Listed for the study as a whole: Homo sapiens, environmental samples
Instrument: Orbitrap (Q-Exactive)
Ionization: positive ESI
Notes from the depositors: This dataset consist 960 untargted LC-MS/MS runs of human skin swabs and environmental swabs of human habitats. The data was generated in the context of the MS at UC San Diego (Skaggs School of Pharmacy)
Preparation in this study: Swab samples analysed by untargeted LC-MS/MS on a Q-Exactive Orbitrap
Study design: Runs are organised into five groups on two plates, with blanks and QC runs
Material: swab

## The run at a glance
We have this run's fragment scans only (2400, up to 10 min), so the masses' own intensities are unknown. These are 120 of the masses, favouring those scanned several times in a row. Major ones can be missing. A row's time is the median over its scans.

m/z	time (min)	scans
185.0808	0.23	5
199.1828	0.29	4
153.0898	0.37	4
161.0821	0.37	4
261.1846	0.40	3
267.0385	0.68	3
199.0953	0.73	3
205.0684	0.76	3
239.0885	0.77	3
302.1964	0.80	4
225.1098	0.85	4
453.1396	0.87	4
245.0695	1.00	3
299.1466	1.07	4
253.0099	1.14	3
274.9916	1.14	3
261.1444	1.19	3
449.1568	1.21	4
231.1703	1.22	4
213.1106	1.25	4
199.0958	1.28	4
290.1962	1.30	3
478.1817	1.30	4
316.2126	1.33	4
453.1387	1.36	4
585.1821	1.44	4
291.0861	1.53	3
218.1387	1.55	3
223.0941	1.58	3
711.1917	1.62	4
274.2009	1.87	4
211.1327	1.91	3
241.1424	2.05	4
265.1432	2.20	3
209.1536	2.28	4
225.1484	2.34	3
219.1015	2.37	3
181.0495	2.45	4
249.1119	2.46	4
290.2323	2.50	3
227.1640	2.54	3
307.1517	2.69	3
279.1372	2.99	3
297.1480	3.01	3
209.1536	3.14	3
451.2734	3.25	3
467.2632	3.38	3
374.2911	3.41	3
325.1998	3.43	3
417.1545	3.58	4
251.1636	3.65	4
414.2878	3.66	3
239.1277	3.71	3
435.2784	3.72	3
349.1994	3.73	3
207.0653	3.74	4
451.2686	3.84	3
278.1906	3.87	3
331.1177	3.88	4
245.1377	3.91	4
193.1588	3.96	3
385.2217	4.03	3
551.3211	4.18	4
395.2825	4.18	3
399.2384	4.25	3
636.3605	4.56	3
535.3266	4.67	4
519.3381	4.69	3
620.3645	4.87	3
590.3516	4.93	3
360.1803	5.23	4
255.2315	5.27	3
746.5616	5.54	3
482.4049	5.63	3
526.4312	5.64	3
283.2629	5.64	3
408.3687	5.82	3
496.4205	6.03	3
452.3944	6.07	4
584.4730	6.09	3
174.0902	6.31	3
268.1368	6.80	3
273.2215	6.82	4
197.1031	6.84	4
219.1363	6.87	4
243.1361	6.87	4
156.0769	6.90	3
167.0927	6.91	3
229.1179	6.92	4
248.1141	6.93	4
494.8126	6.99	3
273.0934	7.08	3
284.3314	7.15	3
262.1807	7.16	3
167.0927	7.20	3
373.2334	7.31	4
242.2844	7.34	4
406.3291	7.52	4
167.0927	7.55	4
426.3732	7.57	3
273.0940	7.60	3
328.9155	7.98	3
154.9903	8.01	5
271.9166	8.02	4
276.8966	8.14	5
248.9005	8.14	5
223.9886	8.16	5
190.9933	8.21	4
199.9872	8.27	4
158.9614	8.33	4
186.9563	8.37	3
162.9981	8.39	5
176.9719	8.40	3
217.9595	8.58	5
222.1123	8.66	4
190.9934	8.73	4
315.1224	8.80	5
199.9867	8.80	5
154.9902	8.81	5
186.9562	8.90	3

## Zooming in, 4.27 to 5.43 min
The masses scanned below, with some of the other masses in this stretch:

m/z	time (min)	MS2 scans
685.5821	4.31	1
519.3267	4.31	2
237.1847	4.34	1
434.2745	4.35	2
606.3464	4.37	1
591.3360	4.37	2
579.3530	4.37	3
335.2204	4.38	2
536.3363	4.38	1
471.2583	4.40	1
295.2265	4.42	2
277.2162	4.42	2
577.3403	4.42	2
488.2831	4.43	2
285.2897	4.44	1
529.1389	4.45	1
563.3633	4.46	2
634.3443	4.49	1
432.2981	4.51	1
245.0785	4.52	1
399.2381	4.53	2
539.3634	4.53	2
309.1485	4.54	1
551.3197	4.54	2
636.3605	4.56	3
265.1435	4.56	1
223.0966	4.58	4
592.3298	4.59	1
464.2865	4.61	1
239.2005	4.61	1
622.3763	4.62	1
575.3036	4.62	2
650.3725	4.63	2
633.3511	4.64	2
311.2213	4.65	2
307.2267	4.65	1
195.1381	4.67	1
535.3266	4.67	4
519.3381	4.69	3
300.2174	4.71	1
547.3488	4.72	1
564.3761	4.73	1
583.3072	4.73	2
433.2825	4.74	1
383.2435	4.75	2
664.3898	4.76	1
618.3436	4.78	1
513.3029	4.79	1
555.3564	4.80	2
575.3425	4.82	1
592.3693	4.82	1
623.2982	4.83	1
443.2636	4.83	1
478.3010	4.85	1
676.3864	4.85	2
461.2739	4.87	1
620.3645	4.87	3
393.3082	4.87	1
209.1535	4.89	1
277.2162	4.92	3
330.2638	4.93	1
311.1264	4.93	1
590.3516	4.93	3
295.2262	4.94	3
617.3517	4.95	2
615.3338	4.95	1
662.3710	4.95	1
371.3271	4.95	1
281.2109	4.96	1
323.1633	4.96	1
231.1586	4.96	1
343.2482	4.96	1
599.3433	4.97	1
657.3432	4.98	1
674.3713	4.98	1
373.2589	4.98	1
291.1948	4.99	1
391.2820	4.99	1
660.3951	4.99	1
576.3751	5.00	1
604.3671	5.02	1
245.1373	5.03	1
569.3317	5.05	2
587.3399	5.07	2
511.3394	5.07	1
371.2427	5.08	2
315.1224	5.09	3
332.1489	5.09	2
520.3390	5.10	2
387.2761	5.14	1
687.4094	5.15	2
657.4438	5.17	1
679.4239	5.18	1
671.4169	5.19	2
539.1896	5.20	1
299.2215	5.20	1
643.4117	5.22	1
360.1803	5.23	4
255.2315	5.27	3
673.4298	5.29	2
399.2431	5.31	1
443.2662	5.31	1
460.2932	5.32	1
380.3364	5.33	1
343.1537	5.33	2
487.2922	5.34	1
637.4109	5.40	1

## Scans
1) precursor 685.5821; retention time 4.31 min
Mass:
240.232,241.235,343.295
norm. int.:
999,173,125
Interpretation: Composition C38H77N4O6+; not identified further.
Annotated peaks:
240.232 C15H30NO+
343.295 C19H39N2O3+

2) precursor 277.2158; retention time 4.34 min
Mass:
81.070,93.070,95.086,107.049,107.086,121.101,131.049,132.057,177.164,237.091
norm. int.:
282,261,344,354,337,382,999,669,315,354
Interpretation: Composition C18H29O2+; not identified further.
Annotated peaks:
81.070 C6H9+ (loss of C12H20O2)
93.070 C7H9+ (loss of C11H20O2)
95.086 C7H11+ (loss of C11H18O2)
107.049 C7H7O+ (loss of C11H22O)
107.086 C8H11+ (loss of C10H18O2)
121.101 C9H13+ (loss of C9H16O2)
131.049 C9H7O+
132.057 C9H8O+•
177.164 C13H21+ (loss of C5H8O2)

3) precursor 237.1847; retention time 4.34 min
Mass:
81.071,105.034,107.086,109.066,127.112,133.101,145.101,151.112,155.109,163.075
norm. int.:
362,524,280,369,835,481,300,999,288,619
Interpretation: Likely formula C15H24O2 ([M+H]+, ion C15H25O2+).
Annotated peaks:
81.071 C6H9+ (loss of C9H16O2)
105.034 C7H5O+
107.086 C8H11+ (loss of C7H14O2)
127.112 C8H15O+ (loss of C7H10O)
133.101 C10H13+ (loss of C5H12O2)
151.112 C10H15O+ (loss of C5H10O)

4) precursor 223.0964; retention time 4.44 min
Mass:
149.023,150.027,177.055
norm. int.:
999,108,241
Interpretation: Likely Diethyl phthalate, CCOC(=O)c1ccccc1C(=O)OCC (C12H14O4, [M+H]+).
Chance of each structure for C12H14O4 [M+H]+:
Diethyl phthalate, CCOC(=O)c1ccccc1C(=O)OCC 86%
something else 14%
Annotated peaks:
149.023 C8H5O3+ (loss of C4H10O)
177.055 C10H9O3+ (loss of C2H6O)

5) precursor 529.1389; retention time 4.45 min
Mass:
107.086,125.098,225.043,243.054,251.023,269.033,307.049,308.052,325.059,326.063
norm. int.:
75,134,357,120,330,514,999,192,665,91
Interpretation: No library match. No confident formula. Small ions: 107.086 C8H11+.

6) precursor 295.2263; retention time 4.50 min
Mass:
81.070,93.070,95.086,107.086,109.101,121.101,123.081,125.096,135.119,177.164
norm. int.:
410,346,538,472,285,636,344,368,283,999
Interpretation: Likely formula C18H30O3 ([M+H]+, ion C18H31O3+).
Annotated peaks:
81.070 C6H9+
93.070 C7H9+
95.086 C7H11+
107.086 C8H11+ (loss of C10H20O3)
109.101 C8H13+ (loss of C10H18O3)
121.101 C9H13+ (loss of C9H18O3)
177.164 C13H21+ (loss of C5H10O3)

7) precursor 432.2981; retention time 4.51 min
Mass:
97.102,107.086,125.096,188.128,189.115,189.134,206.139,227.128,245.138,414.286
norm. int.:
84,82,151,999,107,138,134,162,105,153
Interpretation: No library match. No confident formula. Small ions: 107.086 C8H11+, 97.102 C7H13+.

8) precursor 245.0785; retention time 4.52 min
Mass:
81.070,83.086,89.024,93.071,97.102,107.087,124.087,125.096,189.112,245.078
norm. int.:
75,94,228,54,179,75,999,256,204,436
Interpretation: Elutes with scan 4, and together they fit one molecule, C12H14O4, as [M+H]+ there and [M+Na]+ here. That would make the ion C12H14NaO4+.

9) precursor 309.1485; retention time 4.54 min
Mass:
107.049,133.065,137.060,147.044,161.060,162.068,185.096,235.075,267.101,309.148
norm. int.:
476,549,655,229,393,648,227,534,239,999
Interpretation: Composition C20H21O3+; not identified further.
Annotated peaks:
107.049 C7H7O+
133.065 C9H9O+ (loss of C11H12O2)
137.060 C8H9O2+ (loss of C12H12O)
147.044 C9H7O2+ (loss of C11H14O)
161.060 C10H9O2+ (loss of C10H12O)
162.068 C10H10O2+•
185.096 C13H13O+ (loss of C7H8O2)
235.075 C16H11O2+ (loss of C4H10O)
267.101 C17H15O3+ (loss of C3H6)
309.148 C20H21O3+ precursor

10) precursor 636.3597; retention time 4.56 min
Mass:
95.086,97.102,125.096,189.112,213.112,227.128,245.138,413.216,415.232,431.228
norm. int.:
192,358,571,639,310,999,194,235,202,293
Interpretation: Likely formula C30H50O13 ([M+NH4]+, ion C30H54NO13+).
Annotated peaks:
95.086 C7H11+
97.102 C7H13+
189.112 C9H17O4+
213.112 C11H17O4+
227.128 C12H19O4+
245.138 C12H21O5+
413.216 C21H33O8+
415.232 C21H35O8+
431.228 C21H35O9+

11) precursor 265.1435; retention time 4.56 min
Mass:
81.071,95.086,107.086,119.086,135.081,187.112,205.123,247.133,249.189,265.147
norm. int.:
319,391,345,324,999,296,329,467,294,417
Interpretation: Composition C15H21O4+; not identified further.
Annotated peaks:
81.071 C6H9+ (loss of C9H12O4)
95.086 C7H11+ (loss of C8H10O4)
107.086 C8H11+ (loss of C7H10O4)
119.086 C9H11+ (loss of C6H10O4)
187.112 C13H15O+ (loss of C2H6O3)
205.123 C13H17O2+ (loss of C2H4O2)
247.133 C15H19O3+ (loss of H2O)

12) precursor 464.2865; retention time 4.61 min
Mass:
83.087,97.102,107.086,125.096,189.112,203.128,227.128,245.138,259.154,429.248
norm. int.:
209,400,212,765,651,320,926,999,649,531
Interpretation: Likely formula C22H38O9 ([M+NH4]+, ion C22H42NO9+).
Chance of each structure for C22H38O9 [M+NH4]+:
COC(=O)CCCCCCCC(=O)OCC(O)COC(=O)CCCCCCCC(=O)O (in silico) 5%
COC(=O)CCCCCCCC(=O)OC(CO)COC(=O)CCCCCCCC(=O)O (in silico) 4%
COC(=O)CCCCCCCC(=O)OCC(CO)OC(=O)CCCCCCCC(=O)O (in silico) 4%
something else 87%
Annotated peaks:
97.102 C7H13+
107.086 C8H11+
189.112 C9H17O4+
203.128 C10H19O4+
227.128 C12H19O4+
245.138 C12H21O5+
259.154 C13H23O5+
429.248 C22H37O8+ (loss of H2O + NH3)

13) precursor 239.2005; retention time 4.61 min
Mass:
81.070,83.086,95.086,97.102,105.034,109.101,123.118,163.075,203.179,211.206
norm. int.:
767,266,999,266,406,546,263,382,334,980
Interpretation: Composition C15H27O2+; not identified further.
Annotated peaks:
81.070 C6H9+ (loss of C9H18O2)
83.086 C6H11+ (loss of C9H16O2)
95.086 C7H11+ (loss of C8H16O2)
97.102 C7H13+ (loss of C8H14O2)
109.101 C8H13+ (loss of C7H14O2)
203.179 C15H23+ (loss of 2 H2O)
211.206 C14H27O+ (loss of CO)

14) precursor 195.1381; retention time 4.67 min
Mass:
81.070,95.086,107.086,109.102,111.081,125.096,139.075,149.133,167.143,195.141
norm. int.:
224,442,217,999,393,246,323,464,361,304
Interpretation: Likely formula C12H18O2 ([M+H]+, ion C12H19O2+).
Annotated peaks:
81.070 C6H9+ (loss of C6H10O2)
95.086 C7H11+ (loss of C5H8O2)
107.086 C8H11+ (loss of C4H8O2)
109.102 C8H13+ (loss of C4H6O2)
111.081 C7H11O+ (loss of C5H8O)
139.075 C8H11O2+ (loss of C4H8)
149.133 C11H17+ (loss of CH2O2)
167.143 C11H19O+ (loss of CO)

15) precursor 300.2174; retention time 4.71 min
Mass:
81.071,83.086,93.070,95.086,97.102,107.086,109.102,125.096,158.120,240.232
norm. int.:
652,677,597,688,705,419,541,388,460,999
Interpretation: Composition C16H30NO4+; not identified further.
Annotated peaks:
81.071 C6H9+
83.086 C6H11+
93.070 C7H9+
95.086 C7H11+
97.102 C7H13+
107.086 C8H11+ (loss of C8H19NO4)
109.102 C8H13+ (loss of C8H17NO4)

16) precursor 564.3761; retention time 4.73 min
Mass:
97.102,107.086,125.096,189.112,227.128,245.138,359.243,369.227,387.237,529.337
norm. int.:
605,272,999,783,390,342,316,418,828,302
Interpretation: Likely formula C28H50O10 ([M+NH4]+, ion C28H54NO10+).
Annotated peaks:
97.102 C7H13+
107.086 C8H11+
189.112 C9H17O4+
227.128 C12H19O4+
245.138 C12H21O5+
359.243 C19H35O6+
387.237 C20H35O7+ (loss of C8H19NO3)
529.337 C28H49O9+ (loss of H2O + NH3)

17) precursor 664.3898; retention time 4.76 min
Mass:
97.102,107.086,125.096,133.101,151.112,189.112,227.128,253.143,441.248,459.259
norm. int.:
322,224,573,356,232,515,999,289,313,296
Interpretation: Likely formula C32H54O13 ([M+NH4]+, ion C32H58NO13+).
Annotated peaks:
97.102 C7H13+
107.086 C8H11+
133.101 C10H13+
151.112 C10H15O+
189.112 C9H17O4+
227.128 C12H19O4+
253.143 C14H21O4+
441.248 C23H37O8+
459.259 C23H39O9+

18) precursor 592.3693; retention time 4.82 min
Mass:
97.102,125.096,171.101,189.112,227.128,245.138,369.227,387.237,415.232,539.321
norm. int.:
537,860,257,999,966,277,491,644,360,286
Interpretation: Likely formula C29H50O11 ([M+NH4]+, ion C29H54NO11+).
Annotated peaks:
97.102 C7H13+
171.101 C9H15O3+
189.112 C9H17O4+
227.128 C12H19O4+
245.138 C12H21O5+
369.227 C20H33O6+
387.237 C20H35O7+
415.232 C21H35O8+ (loss of C8H19NO3)
539.321 C29H47O9+ (loss of 2 H2O + NH3)

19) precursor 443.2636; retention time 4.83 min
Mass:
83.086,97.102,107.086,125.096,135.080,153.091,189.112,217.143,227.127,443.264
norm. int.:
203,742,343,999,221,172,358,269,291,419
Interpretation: Composition C23H39O8+; not identified further.
Annotated peaks:
83.086 C6H11+
97.102 C7H13+
107.086 C8H11+
153.091 C9H13O2+
189.112 C9H17O4+
217.143 C11H21O4+
227.127 C12H19O4+
443.264 C23H39O8+ precursor

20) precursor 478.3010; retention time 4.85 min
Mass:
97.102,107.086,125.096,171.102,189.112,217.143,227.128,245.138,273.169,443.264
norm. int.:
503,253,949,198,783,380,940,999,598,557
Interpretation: Likely formula C23H40O9 ([M+NH4]+, ion C23H44NO9+).
Chance of each structure for C23H40O9 [M+NH4]+:
CCOC(=O)CCCCCCCC(=O)OCC(O)COC(=O)CCCCCCCC(=O)O (in silico) 8%
CCOC(=O)CCCCCCCC(=O)OCC(CO)OC(=O)CCCCCCCC(=O)O (in silico) 6%
CCOC(=O)CCCCCCCC(=O)OC(CO)COC(=O)CCCCCCCC(=O)O (in silico) 3%
something else 83%
Annotated peaks:
97.102 C7H13+
107.086 C8H11+
171.102 C9H15O3+
189.112 C9H17O4+
217.143 C11H21O4+
227.128 C12H19O4+
245.138 C12H21O5+
273.169 C14H25O5+
443.264 C23H39O8+ (loss of H2O + NH3)

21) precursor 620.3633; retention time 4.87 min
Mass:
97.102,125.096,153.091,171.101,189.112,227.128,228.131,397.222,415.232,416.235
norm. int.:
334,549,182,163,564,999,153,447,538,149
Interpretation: Ion formula probably C30H54NO12+.
Annotated peaks:
97.102 C7H13+
153.091 C9H13O2+
171.101 C9H15O3+
189.112 C9H17O4+
227.128 C12H19O4+
397.222 C21H33O7+
415.232 C21H35O8+

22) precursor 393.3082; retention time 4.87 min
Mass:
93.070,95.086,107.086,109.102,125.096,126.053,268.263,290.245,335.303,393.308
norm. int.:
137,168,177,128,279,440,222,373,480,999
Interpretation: Likely Myristamidopropyl betaine, CCCCCCCCCCCCCC(=O)NCCC[N+](C)(C)CC(=O)[O-] or a close isomer (C21H42N2O3, [M+Na]+). This ion alone may not settle the call.
Annotated peaks:
93.070 C7H9+
95.086 C7H11+
107.086 C8H11+
109.102 C8H13+
126.053 C4H9NNaO2+
268.263 C17H34NO+ (loss of C4H8NNaO2)
290.245 C17H33NNaO+ (loss of C4H9NO2)
335.303 C19H40N2NaO+ (loss of C2H2O2)
393.308 C21H42N2NaO3+ precursor

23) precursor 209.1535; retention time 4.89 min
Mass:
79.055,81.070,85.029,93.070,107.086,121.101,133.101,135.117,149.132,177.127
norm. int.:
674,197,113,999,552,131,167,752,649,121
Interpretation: Composition C13H21O2+; not identified further.
Annotated peaks:
79.055 C6H7+ (loss of C7H14O2)
81.070 C6H9+ (loss of C7H12O2)
85.029 C4H5O2+ (loss of C9H16)
93.070 C7H9+ (loss of C6H12O2)
107.086 C8H11+ (loss of C5H10O2)
121.101 C9H13+ (loss of C4H8O2)
133.101 C10H13+ (loss of C3H8O2)
135.117 C10H15+ (loss of C3H6O2)
149.132 C11H17+ (loss of C2H4O2)
177.127 C12H17O+ (loss of CH4O)

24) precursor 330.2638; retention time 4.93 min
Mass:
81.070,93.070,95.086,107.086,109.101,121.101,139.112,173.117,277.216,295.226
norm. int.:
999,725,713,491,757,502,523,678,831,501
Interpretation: Likely formula C18H32O4 ([M+NH4]+, ion C18H36NO4+).
Annotated peaks:
81.070 C6H9+
93.070 C7H9+
95.086 C7H11+
107.086 C8H11+
109.101 C8H13+
121.101 C9H13+
139.112 C9H15O+ (loss of C9H21NO3)
173.117 C9H17O3+ (loss of C9H19NO)
277.216 C18H29O2+ (loss of 2 H2O + NH3)
295.226 C18H31O3+ (loss of H2O + NH3)

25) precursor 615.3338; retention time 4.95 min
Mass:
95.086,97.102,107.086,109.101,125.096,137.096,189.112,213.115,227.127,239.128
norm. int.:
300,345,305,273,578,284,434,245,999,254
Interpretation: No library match. No confident formula. Small ions: 137.096 C9H13O+, 109.101 C8H13+, 107.086 C8H11+, 97.102 C7H13+, 95.086 C7H11+.

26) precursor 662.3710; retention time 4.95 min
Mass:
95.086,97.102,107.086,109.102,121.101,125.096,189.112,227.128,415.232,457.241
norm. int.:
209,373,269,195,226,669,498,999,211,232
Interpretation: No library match. No confident formula. Small ions: 121.101 C9H13+, 109.102 C8H13+, 107.086 C8H11+, 97.102 C7H13+, 95.086 C7H11+.

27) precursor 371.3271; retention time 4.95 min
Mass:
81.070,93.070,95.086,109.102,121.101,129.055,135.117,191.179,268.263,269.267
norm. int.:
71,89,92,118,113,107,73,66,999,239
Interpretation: Comes out with scan 22, and together they fit one molecule, C21H42N2O3, as [M+Na]+ there and [M+H]+ here. So this ion is probably C21H43N2O3+.
Annotated peaks:
81.070 C6H9+
93.070 C7H9+
95.086 C7H11+
109.102 C8H13+
121.101 C9H13+
129.055 C6H9O3+
135.117 C10H15+
191.179 C14H23+
268.263 C17H34NO+ (loss of C4H9NO2)

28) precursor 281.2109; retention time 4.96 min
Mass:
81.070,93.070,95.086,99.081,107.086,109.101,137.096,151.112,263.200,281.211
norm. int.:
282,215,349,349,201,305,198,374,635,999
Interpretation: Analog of 8-[3-oxo-2-[(E)-pent-2-enyl]cyclopenten-1-yl]octanoic acid (CCC=CCC1=C(CCCCCCCC(=O)O)CCC1=O); mass difference -12.0000, -C. Ion C17H29O3+, neutral C17H28O3. Treat the relationship as a lead only.
Annotated peaks:
81.070 C6H9+
93.070 C7H9+ (loss of C10H20O3)
95.086 C7H11+ (loss of C10H18O3)
107.086 C8H11+ (loss of C9H18O3)
109.101 C8H13+ (loss of C9H16O3)
137.096 C9H13O+ (loss of C8H16O2)
151.112 C10H15O+ (loss of C7H14O2)
263.200 C17H27O2+ (loss of H2O)
281.211 C17H29O3+ precursor

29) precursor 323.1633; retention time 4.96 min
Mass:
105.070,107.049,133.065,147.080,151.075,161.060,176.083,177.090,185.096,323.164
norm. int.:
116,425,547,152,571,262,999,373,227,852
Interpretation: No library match. Candidate ion formulas, none certain: C21H23O3+ 0.84. Assuming C21H23O3+: fragment formulas: 185.096 C13H13O+, 177.090 C11H13O2+, 161.060 C10H9O2+, 151.075 C9H11O2+, 147.080 C10H11O+, 133.065 C9H9O+, 107.049 C7H7O+, 105.070 C8H9+.

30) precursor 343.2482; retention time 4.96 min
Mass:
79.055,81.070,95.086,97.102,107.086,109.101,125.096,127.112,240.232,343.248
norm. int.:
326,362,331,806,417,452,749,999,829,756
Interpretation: Ion formula probably C19H35O5+. This scan alone may not settle the call.
Annotated peaks:
79.055 C6H7+
81.070 C6H9+
95.086 C7H11+
97.102 C7H13+
107.086 C8H11+
109.101 C8H13+
127.112 C8H15O+
343.248 C19H35O5+ precursor

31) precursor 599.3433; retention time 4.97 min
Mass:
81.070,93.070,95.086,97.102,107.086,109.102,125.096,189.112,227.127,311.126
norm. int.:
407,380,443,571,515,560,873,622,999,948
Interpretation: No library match. Candidate ion formulas, none certain: C32H47N4O7+ 0.10. Small ions: 109.102 C8H13+, 107.086 C8H11+, 97.102 C7H13+, 95.086 C7H11+, 93.070 C7H9+, 81.070 C6H9+.

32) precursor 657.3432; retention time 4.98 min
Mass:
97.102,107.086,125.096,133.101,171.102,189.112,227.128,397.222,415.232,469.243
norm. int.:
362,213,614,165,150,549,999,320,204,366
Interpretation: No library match. No confident formula. Small ions: 171.102 C9H15O3+, 133.101 C10H13+, 107.086 C8H11+, 97.102 C7H13+.

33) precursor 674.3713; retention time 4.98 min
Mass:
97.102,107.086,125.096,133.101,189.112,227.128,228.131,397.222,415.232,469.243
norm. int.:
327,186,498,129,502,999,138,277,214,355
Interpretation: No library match. No confident formula. Small ions: 133.101 C10H13+, 107.086 C8H11+, 97.102 C7H13+.

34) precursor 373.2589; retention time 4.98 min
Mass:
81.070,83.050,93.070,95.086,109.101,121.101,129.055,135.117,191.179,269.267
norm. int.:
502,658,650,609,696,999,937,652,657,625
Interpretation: Likely formula C20H36O6 ([M+H]+, ion C20H37O6+).
Chance of each structure for C20H36O6 [M+H]+:
CCCCC=CCCCCCCCC(=O)OCC(O)C1OCC(O)C1O 13%
CCCCC=CCCCCCCCC(=O)OC(CO)C1OCC(O)C1O 7%
something else 80%
Annotated peaks:
81.070 C6H9+
83.050 C5H7O+
93.070 C7H9+
95.086 C7H11+
109.101 C8H13+
121.101 C9H13+
129.055 C6H9O3+
135.117 C10H15+
191.179 C14H23+ (loss of C6H14O6)

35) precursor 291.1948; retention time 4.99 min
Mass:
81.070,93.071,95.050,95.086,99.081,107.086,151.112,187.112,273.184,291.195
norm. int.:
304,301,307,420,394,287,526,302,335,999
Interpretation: Composition C18H27O3+; not identified further.
Annotated peaks:
81.070 C6H9+
95.050 C6H7O+ (loss of C12H20O2)
95.086 C7H11+ (loss of C11H16O3)
99.081 C6H11O+ (loss of C12H16O2)
107.086 C8H11+ (loss of C10H16O3)
151.112 C10H15O+ (loss of C8H12O2)
187.112 C13H15O+ (loss of C5H12O2)
273.184 C18H25O2+ (loss of H2O)
291.195 C18H27O3+ precursor

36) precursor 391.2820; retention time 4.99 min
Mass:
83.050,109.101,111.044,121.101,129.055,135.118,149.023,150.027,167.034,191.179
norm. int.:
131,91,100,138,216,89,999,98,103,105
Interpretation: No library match. Candidate ion formulas, none certain: C22H40NaO4+ 0.09. Small ions: 129.055 C6H9O3+, 121.101 C9H13+, 111.044 C6H7O2+, 109.101 C8H13+, 83.050 C5H7O+.

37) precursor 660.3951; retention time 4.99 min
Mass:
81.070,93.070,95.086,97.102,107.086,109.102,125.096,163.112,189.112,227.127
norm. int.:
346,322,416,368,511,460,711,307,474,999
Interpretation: Ion formula probably C33H58NO12+. This ion alone may not settle the call.
Annotated peaks:
81.070 C6H9+
93.070 C7H9+
95.086 C7H11+
97.102 C7H13+
107.086 C8H11+
109.102 C8H13+
163.112 C11H15O+
189.112 C9H17O4+
227.127 C12H19O4+

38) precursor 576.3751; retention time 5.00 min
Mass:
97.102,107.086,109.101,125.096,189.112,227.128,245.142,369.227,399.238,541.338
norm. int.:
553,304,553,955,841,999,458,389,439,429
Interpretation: Composition C29H54NO10+; not identified further.
Annotated peaks:
97.102 C7H13+
107.086 C8H11+
109.101 C8H13+
189.112 C9H17O4+
227.128 C12H19O4+
245.142 C15H19NO2+•
369.227 C20H33O6+
399.238 C21H35O7+ (loss of C8H19NO3)
541.338 C29H49O9+ (loss of H2O + NH3)

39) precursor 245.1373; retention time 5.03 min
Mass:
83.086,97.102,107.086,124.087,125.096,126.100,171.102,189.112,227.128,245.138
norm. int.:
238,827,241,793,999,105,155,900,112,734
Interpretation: Composition C12H21O5+; not identified further.
Annotated peaks:
83.086 C6H11+ (loss of C6H10O5)
97.102 C7H13+ (loss of C5H8O5)
107.086 C8H11+ (loss of C4H10O5)
171.102 C9H15O3+ (loss of C3H6O2)
189.112 C9H17O4+ (loss of C3H4O)
227.128 C12H19O4+ (loss of H2O)
245.138 C12H21O5+ precursor

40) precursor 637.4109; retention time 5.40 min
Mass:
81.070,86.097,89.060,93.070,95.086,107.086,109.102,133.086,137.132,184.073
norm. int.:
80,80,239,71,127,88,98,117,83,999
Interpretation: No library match. No confident formula. Small ions: 137.132 C10H17+, 133.086 C6H13O3+, 109.102 C8H13+, 107.086 C8H11+, 95.086 C7H11+, 93.070 C7H9+, 89.060 C4H9O2+, 86.097 C5H12N+, 81.070 C6H9+.

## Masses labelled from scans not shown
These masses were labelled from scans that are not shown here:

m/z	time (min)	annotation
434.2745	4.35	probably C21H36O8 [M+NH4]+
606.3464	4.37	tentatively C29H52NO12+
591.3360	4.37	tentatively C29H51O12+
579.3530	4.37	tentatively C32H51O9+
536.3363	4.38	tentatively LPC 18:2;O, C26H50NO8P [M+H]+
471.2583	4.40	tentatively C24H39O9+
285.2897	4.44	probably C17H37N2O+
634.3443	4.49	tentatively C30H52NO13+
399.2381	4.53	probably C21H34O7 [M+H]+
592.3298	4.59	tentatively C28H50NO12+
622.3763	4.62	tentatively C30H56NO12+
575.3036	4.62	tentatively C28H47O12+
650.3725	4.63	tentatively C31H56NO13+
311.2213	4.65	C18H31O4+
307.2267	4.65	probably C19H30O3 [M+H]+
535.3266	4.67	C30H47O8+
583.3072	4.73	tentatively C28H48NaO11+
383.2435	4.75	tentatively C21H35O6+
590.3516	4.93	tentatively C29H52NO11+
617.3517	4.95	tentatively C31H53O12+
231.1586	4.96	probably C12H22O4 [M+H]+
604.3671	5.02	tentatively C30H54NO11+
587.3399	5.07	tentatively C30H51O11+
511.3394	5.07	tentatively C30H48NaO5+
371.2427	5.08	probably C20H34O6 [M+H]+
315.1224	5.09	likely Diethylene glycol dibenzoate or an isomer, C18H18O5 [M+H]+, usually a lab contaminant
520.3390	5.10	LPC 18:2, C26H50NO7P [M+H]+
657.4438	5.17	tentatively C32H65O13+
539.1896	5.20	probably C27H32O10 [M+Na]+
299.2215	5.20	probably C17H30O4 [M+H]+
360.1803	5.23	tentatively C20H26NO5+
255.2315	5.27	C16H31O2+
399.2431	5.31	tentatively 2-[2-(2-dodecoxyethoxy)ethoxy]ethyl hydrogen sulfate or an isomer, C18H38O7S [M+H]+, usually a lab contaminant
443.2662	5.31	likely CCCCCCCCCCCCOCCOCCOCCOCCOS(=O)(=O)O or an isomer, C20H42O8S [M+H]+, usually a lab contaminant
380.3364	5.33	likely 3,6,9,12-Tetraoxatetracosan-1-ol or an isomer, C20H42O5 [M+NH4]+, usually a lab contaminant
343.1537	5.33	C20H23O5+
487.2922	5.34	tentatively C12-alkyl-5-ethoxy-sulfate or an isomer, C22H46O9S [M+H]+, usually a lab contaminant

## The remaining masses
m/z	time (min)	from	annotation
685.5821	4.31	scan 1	C38H77N4O6+
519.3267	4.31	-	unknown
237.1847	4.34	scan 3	probably C15H24O2 [M+H]+
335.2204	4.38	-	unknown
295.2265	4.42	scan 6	probably C18H30O3 [M+H]+
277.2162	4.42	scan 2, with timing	probably [M+H-H2O]+ of the molecule that gives 295.2265 (C18H30O3)
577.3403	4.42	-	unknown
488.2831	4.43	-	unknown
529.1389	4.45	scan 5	unknown
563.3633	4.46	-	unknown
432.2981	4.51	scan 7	unknown
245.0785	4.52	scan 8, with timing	probably [M+Na]+ of the molecule that gives 223.0966 (likely Diethyl phthalate), usually a lab contaminant
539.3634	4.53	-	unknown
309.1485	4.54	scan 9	C20H21O3+
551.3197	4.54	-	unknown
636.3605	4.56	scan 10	probably C30H50O13 [M+NH4]+
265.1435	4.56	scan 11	C15H21O4+
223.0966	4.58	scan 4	likely Diethyl phthalate, C12H14O4 [M+H]+, usually a lab contaminant
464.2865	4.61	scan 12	probably C22H38O9 [M+NH4]+
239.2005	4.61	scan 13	C15H27O2+
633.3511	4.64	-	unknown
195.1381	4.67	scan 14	probably C12H18O2 [M+H]+
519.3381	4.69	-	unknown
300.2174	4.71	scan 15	C16H30NO4+
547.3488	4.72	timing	probably [M+H]+ of the molecule that gives 564.3761 (C28H50O10)
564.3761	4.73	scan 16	probably C28H50O10 [M+NH4]+
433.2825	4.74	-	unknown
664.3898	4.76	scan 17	probably C32H54O13 [M+NH4]+
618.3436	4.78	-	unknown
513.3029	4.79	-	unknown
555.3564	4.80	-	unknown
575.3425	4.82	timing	probably [M+H]+ of the molecule that gives 592.3693 (C29H50O11)
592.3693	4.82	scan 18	probably C29H50O11 [M+NH4]+
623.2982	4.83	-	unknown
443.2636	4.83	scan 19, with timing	probably [M+H-H2O]+ of the molecule that gives 478.3010 (C23H40O9)
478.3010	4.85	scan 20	probably C23H40O9 [M+NH4]+
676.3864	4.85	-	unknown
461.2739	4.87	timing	probably [M+H]+ of the molecule that gives 478.3010 (C23H40O9)
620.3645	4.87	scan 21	tentatively C30H54NO12+
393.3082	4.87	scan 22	likely Myristamidopropyl betaine or an isomer, C21H42N2O3 [M+Na]+, usually a lab contaminant
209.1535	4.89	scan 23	C13H21O2+
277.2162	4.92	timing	probably [M+H-2H2O]+ of the molecule that gives 330.2638 (C18H32O4)
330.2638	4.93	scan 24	probably C18H32O4 [M+NH4]+
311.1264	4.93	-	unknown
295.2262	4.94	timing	probably [M+H-H2O]+ of the molecule that gives 330.2638 (C18H32O4)
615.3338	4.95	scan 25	unknown
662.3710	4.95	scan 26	unknown
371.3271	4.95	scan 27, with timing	probably [M+H]+ of the molecule that gives 393.3082 (likely Myristamidopropyl betaine or an isomer), usually a lab contaminant
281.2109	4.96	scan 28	C17H29O3+
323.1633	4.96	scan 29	unknown
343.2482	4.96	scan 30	tentatively C19H35O5+
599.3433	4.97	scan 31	unknown
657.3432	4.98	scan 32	unknown
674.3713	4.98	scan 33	unknown
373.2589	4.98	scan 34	probably C20H36O6 [M+H]+
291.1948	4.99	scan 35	C18H27O3+
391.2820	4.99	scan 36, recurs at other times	unknown (perhaps background, or a peak's tail)
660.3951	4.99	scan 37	tentatively C33H58NO12+
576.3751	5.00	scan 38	C29H54NO10+
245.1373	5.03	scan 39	C12H21O5+
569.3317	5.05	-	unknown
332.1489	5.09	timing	probably [M+NH4]+ of the molecule that gives 315.1224 (likely Diethylene glycol dibenzoate or an isomer), usually a lab contaminant
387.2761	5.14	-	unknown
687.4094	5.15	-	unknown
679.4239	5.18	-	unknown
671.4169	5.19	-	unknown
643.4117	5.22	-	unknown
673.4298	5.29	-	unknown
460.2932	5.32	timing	probably [M+NH4]+ of the molecule that gives 443.2662 (likely CCCCCCCCCCCCOCCOCCOCCOCCOS(=O)(=O)O or an isomer), usually a lab contaminant
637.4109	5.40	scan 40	unknown

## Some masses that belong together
- At 4.42 min, 2 masses probably come from one molecule, C18H30O3: 295.2265 [M+H]+ and 277.2162 [M+H-H2O]+.
- At 4.58 min, 2 masses probably come from one molecule, likely Diethyl phthalate (C12H14O4), usually a lab contaminant: 223.0966 [M+H]+ and 245.0785 [M+Na]+.
- At 4.73 min, 2 masses probably come from one molecule, C28H50O10: 564.3761 [M+NH4]+ and 547.3488 [M+H]+.
- At 4.82 min, 2 masses probably come from one molecule, C29H50O11: 592.3693 [M+NH4]+ and 575.3425 [M+H]+.
- At 4.85 min, 3 masses probably come from one molecule, C23H40O9: 478.3010 [M+NH4]+, 461.2739 [M+H]+ and 443.2636 [M+H-H2O]+.
- At 4.87 min, 2 masses probably come from one molecule, likely Myristamidopropyl betaine or an isomer (C21H42N2O3), usually a lab contaminant: 393.3082 [M+Na]+ and 371.3271 [M+H]+.
- At 4.93 min, 3 masses probably come from one molecule, C18H32O4: 330.2638 [M+NH4]+, 295.2262 [M+H-H2O]+ and 277.2162 [M+H-2H2O]+.
- At 5.09 min, 2 masses probably come from one molecule, likely Diethylene glycol dibenzoate or an isomer (C18H18O5), usually a lab contaminant: 315.1224 [M+H]+ and 332.1489 [M+NH4]+.
- At 5.31 min, 2 masses probably come from one molecule, likely CCCCCCCCCCCCOCCOCCOCCOCCOS(=O)(=O)O or an isomer (C20H42O8S), usually a lab contaminant: 443.2662 [M+H]+ and 460.2932 [M+NH4]+.